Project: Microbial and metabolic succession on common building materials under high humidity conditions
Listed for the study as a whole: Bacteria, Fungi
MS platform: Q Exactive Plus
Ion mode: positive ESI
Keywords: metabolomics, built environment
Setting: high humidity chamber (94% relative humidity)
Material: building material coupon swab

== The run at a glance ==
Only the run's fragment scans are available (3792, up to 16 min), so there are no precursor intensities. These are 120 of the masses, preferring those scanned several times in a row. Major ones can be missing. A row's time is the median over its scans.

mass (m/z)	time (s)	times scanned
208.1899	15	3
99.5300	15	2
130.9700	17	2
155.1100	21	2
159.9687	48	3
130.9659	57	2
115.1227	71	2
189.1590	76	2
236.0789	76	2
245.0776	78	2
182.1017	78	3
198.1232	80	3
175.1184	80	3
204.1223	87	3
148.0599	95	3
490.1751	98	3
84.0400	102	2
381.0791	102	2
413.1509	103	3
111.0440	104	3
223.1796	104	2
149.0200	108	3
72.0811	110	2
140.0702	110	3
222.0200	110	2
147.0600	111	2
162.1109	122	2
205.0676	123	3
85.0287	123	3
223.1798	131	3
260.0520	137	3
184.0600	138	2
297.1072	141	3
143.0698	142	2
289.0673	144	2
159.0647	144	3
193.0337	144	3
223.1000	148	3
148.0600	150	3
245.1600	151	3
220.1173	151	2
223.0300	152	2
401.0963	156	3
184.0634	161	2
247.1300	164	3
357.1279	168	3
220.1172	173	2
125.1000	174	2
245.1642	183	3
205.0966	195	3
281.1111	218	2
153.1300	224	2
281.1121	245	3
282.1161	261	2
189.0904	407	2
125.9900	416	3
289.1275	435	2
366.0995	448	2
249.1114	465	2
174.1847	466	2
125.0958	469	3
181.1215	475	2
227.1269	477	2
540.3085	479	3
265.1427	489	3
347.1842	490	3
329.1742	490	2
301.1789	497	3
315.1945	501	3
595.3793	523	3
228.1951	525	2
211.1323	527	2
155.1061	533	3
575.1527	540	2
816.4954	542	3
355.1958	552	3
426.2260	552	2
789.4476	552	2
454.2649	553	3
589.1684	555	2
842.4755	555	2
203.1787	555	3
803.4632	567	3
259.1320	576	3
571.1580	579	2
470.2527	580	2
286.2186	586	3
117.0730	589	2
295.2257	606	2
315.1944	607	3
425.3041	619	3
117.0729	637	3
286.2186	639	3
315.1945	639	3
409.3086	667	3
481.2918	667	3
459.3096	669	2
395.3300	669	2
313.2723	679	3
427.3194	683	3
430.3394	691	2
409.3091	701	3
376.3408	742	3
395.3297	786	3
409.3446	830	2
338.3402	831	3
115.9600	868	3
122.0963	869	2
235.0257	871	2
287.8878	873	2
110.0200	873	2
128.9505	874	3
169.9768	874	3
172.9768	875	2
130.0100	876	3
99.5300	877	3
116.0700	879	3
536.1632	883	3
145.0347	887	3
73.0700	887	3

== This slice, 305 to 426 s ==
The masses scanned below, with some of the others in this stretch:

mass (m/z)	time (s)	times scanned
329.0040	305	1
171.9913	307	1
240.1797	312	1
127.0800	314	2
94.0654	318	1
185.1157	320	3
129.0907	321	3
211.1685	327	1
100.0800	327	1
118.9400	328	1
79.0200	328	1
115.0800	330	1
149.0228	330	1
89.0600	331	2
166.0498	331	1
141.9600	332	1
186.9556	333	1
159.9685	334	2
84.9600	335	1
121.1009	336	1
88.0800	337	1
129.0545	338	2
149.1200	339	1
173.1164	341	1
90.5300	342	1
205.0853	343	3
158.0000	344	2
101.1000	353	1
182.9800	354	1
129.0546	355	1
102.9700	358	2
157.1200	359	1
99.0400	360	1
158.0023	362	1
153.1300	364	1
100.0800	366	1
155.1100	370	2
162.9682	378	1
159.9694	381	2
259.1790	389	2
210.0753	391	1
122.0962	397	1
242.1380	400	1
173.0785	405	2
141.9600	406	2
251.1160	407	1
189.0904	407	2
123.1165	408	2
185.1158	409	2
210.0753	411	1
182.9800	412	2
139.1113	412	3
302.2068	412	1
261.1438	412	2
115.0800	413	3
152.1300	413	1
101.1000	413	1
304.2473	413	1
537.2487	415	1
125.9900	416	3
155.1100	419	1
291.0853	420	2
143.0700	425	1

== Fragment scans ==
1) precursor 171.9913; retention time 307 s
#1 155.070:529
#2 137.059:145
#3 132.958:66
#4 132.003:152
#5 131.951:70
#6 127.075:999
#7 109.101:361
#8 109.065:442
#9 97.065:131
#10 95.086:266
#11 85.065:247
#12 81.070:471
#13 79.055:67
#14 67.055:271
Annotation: Unknown.

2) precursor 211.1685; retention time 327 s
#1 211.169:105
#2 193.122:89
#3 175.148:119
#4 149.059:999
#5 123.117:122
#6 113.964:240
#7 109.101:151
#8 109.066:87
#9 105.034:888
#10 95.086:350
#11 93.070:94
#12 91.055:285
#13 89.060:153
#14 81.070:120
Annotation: Ion C13H23O2+, likely [M+H]+ of C13H22O2; structure open.

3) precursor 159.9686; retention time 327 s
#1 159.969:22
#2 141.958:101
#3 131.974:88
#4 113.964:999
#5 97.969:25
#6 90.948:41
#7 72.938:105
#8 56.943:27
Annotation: Reads as inorganic or metal-containing ion.

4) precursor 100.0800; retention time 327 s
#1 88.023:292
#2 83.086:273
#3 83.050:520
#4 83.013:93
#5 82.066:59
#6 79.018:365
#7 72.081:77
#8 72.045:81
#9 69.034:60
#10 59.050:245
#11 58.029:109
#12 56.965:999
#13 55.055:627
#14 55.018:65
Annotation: No confident match or formula.

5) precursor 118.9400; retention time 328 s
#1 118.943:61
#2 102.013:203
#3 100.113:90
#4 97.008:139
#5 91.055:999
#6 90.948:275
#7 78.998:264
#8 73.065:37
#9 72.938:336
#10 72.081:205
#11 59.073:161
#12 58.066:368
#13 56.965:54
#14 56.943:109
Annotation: No annotation.

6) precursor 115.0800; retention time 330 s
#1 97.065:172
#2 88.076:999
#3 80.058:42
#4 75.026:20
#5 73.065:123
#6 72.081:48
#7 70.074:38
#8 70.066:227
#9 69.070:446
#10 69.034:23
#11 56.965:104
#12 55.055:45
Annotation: No confident match or formula.

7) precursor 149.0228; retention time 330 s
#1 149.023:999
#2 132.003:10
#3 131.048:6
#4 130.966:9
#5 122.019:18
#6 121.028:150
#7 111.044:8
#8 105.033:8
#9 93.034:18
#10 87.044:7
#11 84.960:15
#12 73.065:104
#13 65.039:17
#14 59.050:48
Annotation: Composition C8H5O3+; not identified further. A better scan would help confirm this.
Peak formulas, by exact mass:
149.023: C8H5O3+ (precursor)
121.028: C7H5O2+ (CO lost)
105.033: C7H5O+ (CO2 lost)
93.034: C6H5O+ (C2O2 lost)
65.039: C5H5+ (C3O3 lost)

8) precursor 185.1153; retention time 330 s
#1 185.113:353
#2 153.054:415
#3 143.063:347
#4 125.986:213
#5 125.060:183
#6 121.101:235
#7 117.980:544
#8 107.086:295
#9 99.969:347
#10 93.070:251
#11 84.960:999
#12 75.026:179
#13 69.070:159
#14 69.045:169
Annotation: Low-mass fragments fit 125.060 C7H9O2+, 121.101 C9H13+, 107.086 C8H11+.

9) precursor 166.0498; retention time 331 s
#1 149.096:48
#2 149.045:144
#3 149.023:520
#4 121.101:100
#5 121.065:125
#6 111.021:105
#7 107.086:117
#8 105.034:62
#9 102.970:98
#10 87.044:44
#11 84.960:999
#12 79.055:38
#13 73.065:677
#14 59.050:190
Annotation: Neutral losses: NH3 to 149.023. Low-mass fragments fit 73.065 C4H9O+, 59.050 C3H7O+.

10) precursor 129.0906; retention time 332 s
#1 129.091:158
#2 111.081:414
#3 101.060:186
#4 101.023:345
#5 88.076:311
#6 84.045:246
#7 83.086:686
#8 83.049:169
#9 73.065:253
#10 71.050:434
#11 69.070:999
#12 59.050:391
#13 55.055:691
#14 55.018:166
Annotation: Neutral losses: H2O to 111.081, C2H4 to 101.060, CH2O2 to 83.086, C2H4O2 to 69.070. Low-mass fragments fit 111.081 C7H11O+, 101.060 C5H9O2+, 88.076 C4H10NO+, 84.045 C4H6NO+, 83.086 C6H11+, 83.049 C5H7O+, 73.065 C4H9O+, 71.050 C4H7O+, 69.070 C5H9+, 55.018 C3H3O+. Often a marker: 84.045 (glutamate or glutamine fragment); isomers are possible.

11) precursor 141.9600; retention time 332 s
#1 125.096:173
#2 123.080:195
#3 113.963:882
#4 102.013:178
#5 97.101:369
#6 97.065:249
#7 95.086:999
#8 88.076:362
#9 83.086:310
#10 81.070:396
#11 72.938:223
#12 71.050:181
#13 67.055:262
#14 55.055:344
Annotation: No annotation.

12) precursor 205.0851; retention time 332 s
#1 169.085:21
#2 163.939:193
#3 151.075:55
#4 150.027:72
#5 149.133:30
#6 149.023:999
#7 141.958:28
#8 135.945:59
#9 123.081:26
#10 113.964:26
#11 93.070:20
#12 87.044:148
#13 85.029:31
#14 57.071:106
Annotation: [M+H-H2O]+ of C12H14O4; best candidate, uncertain: Monobutyl phthalate, CCCCOC(=O)c1ccccc1C(=O)O.
Peak formulas, by exact mass:
151.075: C9H11O2+ (C3H2O lost)
149.023: C8H5O3+ (C4H8 lost)
87.044: C4H7O2+ (C8H6O lost)
57.071: C4H9+ (C8H4O3 lost)
Ranked candidates for C12H14O4 [M+H-H2O]+:
Monobutyl phthalate, CCCCOC(=O)c1ccccc1C(=O)O: 63%
something else: 37%

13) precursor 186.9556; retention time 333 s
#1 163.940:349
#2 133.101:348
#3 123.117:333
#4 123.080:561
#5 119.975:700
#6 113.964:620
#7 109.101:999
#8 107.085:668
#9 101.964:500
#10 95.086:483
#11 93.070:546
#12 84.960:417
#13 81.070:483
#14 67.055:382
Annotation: Reads as inorganic or metal-containing ion.

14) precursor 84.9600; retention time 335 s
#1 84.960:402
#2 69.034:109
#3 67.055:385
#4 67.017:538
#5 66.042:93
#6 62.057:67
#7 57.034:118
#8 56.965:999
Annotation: Neutral losses: CO to 56.965.

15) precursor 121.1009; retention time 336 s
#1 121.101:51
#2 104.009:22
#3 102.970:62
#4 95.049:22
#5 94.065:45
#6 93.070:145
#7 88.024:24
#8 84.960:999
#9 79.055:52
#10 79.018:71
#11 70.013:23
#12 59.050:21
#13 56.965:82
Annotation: Composition C9H13+; not identified further. This ion alone may not settle the call. Much of the strong signal is not assigned to this ion.

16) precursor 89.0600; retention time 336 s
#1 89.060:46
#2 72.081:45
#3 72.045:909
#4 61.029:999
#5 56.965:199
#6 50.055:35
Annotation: Neutral losses: C2H4 to 61.029.

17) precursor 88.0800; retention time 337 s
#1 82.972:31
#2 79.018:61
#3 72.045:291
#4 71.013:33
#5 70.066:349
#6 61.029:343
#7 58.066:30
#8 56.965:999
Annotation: No annotation.

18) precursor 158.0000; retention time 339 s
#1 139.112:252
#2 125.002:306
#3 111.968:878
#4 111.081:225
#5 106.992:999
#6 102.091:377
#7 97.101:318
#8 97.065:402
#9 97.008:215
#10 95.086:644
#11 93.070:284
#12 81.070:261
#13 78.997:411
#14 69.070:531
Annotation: Not annotated.

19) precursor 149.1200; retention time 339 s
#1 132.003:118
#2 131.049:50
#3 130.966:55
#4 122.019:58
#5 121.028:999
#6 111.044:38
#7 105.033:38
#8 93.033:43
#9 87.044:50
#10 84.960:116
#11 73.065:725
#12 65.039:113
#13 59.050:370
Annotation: Unknown.

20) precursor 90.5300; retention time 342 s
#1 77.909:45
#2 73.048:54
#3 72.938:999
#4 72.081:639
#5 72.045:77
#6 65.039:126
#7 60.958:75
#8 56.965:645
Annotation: No annotation.

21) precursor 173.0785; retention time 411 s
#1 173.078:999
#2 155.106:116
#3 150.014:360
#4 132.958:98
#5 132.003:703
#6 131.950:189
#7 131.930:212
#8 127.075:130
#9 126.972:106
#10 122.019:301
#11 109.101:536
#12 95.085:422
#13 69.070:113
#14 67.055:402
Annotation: Ion formula probably C6H14NaO4+. This spectrum alone may not be enough to confirm it. Much of the strong signal is not assigned to this ion.

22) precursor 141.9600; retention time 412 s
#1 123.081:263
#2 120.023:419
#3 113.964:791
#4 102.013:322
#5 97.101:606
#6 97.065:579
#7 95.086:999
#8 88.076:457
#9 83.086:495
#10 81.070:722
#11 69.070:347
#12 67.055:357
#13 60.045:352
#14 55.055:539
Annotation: Not annotated.

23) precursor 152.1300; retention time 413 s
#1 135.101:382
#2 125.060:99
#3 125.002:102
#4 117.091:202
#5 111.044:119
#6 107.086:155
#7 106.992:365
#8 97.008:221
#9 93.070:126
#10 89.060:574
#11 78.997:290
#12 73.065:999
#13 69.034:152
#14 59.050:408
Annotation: Low-mass fragments fit 107.086 C8H11+, 93.070 C7H9+.

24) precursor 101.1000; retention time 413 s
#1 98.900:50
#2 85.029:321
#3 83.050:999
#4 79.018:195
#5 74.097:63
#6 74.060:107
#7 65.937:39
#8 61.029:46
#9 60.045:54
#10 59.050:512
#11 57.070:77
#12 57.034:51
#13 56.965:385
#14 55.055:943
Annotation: Not annotated.

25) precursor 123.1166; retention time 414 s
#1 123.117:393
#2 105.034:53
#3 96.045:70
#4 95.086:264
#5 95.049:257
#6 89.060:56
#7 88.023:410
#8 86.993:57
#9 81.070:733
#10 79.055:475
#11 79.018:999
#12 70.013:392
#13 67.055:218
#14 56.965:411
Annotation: Composition C9H15+; not identified further. A better scan would help confirm this.

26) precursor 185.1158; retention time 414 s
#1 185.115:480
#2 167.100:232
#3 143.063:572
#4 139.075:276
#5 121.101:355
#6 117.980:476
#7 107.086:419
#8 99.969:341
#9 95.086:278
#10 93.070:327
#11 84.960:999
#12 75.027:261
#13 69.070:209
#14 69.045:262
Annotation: Ion formula probably C10H17O3+. A better scan would help confirm this. Much of the strong signal is not assigned to this ion.

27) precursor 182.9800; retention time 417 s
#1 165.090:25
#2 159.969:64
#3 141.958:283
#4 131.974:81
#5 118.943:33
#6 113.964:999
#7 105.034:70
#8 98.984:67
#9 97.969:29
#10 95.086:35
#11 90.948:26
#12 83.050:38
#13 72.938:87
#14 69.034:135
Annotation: Reads as inorganic or metal-containing ion.

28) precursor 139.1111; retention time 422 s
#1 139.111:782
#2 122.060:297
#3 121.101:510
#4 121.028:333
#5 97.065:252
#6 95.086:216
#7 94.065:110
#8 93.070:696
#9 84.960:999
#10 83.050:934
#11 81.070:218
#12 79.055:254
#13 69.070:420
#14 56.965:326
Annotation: Composition C9H15O+; not identified further.
Peak formulas, by exact mass:
139.111: C9H15O+ (precursor)
121.101: C9H13+ (H2O lost)
97.065: C6H9O+ (C3H6 lost)
95.086: C7H11+ (C2H4O lost)
93.070: C7H9+ (C2H6O lost)
83.050: C5H7O+ (C4H8 lost)
81.070: C6H9+ (C3H6O lost)
79.055: C6H7+ (C3H8O lost)
69.070: C5H9+ (C4H6O lost)
Ranked candidates for C9H14O [M+H]+:
Trans,cis-2,6-Nonadienal, CCC=CCCC=CC=O: 14%
7-methyloct-6-en-1-yn-3-ol, C#CC(O)CCC=C(C)C: 5%
CC(C)C1C=CC(=O)CC1: 5%
something else: 76%

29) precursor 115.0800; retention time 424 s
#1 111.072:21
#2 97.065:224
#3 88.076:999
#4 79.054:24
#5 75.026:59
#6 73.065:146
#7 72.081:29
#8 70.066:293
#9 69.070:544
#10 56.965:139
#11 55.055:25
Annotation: No confident match or formula.

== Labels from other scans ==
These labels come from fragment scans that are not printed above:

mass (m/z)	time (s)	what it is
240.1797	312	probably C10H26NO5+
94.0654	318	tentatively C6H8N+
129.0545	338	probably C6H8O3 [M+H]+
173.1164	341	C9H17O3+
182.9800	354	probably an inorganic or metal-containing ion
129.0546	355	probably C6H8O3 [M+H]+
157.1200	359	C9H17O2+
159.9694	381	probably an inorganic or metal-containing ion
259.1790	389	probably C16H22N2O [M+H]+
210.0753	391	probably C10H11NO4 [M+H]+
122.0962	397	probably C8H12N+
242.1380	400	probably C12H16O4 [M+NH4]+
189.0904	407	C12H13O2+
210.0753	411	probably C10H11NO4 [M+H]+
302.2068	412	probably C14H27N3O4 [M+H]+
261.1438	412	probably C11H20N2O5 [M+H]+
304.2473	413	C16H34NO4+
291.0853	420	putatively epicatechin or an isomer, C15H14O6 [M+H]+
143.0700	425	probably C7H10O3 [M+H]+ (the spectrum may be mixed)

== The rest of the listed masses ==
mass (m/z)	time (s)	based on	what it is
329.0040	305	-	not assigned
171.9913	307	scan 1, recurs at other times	not assigned (perhaps background, or a peak's tail)
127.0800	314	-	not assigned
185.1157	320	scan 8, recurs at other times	not assigned (perhaps background, or a peak's tail)
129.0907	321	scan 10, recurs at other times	not assigned (perhaps background, or a peak's tail)
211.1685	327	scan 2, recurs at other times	probably C13H22O2 [M+H]+ (perhaps background, or a peak's tail)
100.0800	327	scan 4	not assigned
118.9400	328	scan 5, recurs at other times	not assigned (perhaps background, or a peak's tail)
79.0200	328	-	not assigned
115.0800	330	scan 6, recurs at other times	not assigned (perhaps background, or a peak's tail)
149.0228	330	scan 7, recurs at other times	probably C8H5O3+ (perhaps background, or a peak's tail)
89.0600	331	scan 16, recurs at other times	not assigned (perhaps background, or a peak's tail)
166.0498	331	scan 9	not assigned
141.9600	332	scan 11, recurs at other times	not assigned (perhaps background, or a peak's tail)
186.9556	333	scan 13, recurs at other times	probably an inorganic or metal-containing ion (perhaps background, or a peak's tail)
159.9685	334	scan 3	probably an inorganic or metal-containing ion
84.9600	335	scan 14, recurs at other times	not assigned (perhaps background, or a peak's tail)
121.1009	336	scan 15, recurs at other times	probably C9H13+ (the spectrum may be mixed) (perhaps background, or a peak's tail)
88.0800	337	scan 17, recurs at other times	not assigned (perhaps background, or a peak's tail)
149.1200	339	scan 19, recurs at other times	not assigned (perhaps background, or a peak's tail)
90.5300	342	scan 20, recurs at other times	not assigned (perhaps background, or a peak's tail)
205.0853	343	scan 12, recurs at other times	tentatively Monobutyl phthalate, C12H14O4 [M+H-H2O]+, usually a lab contaminant (perhaps background, or a peak's tail)
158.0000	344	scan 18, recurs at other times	not assigned (perhaps background, or a peak's tail)
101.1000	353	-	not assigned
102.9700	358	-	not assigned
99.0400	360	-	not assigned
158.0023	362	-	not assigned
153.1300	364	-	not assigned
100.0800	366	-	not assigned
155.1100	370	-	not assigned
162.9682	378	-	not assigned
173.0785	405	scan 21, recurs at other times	tentatively C6H14NaO4+ (the spectrum may be mixed) (perhaps background, or a peak's tail)
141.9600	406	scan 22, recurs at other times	not assigned (perhaps background, or a peak's tail)
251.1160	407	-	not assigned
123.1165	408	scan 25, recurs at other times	probably C9H15+ (perhaps background, or a peak's tail)
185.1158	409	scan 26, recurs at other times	tentatively C10H17O3+ (the spectrum may be mixed) (perhaps background, or a peak's tail)
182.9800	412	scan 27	probably an inorganic or metal-containing ion
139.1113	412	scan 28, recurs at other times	C9H15O+ (perhaps background, or a peak's tail)
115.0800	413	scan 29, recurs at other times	not assigned (perhaps background, or a peak's tail)
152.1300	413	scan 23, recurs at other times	not assigned (perhaps background, or a peak's tail)
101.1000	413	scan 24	not assigned
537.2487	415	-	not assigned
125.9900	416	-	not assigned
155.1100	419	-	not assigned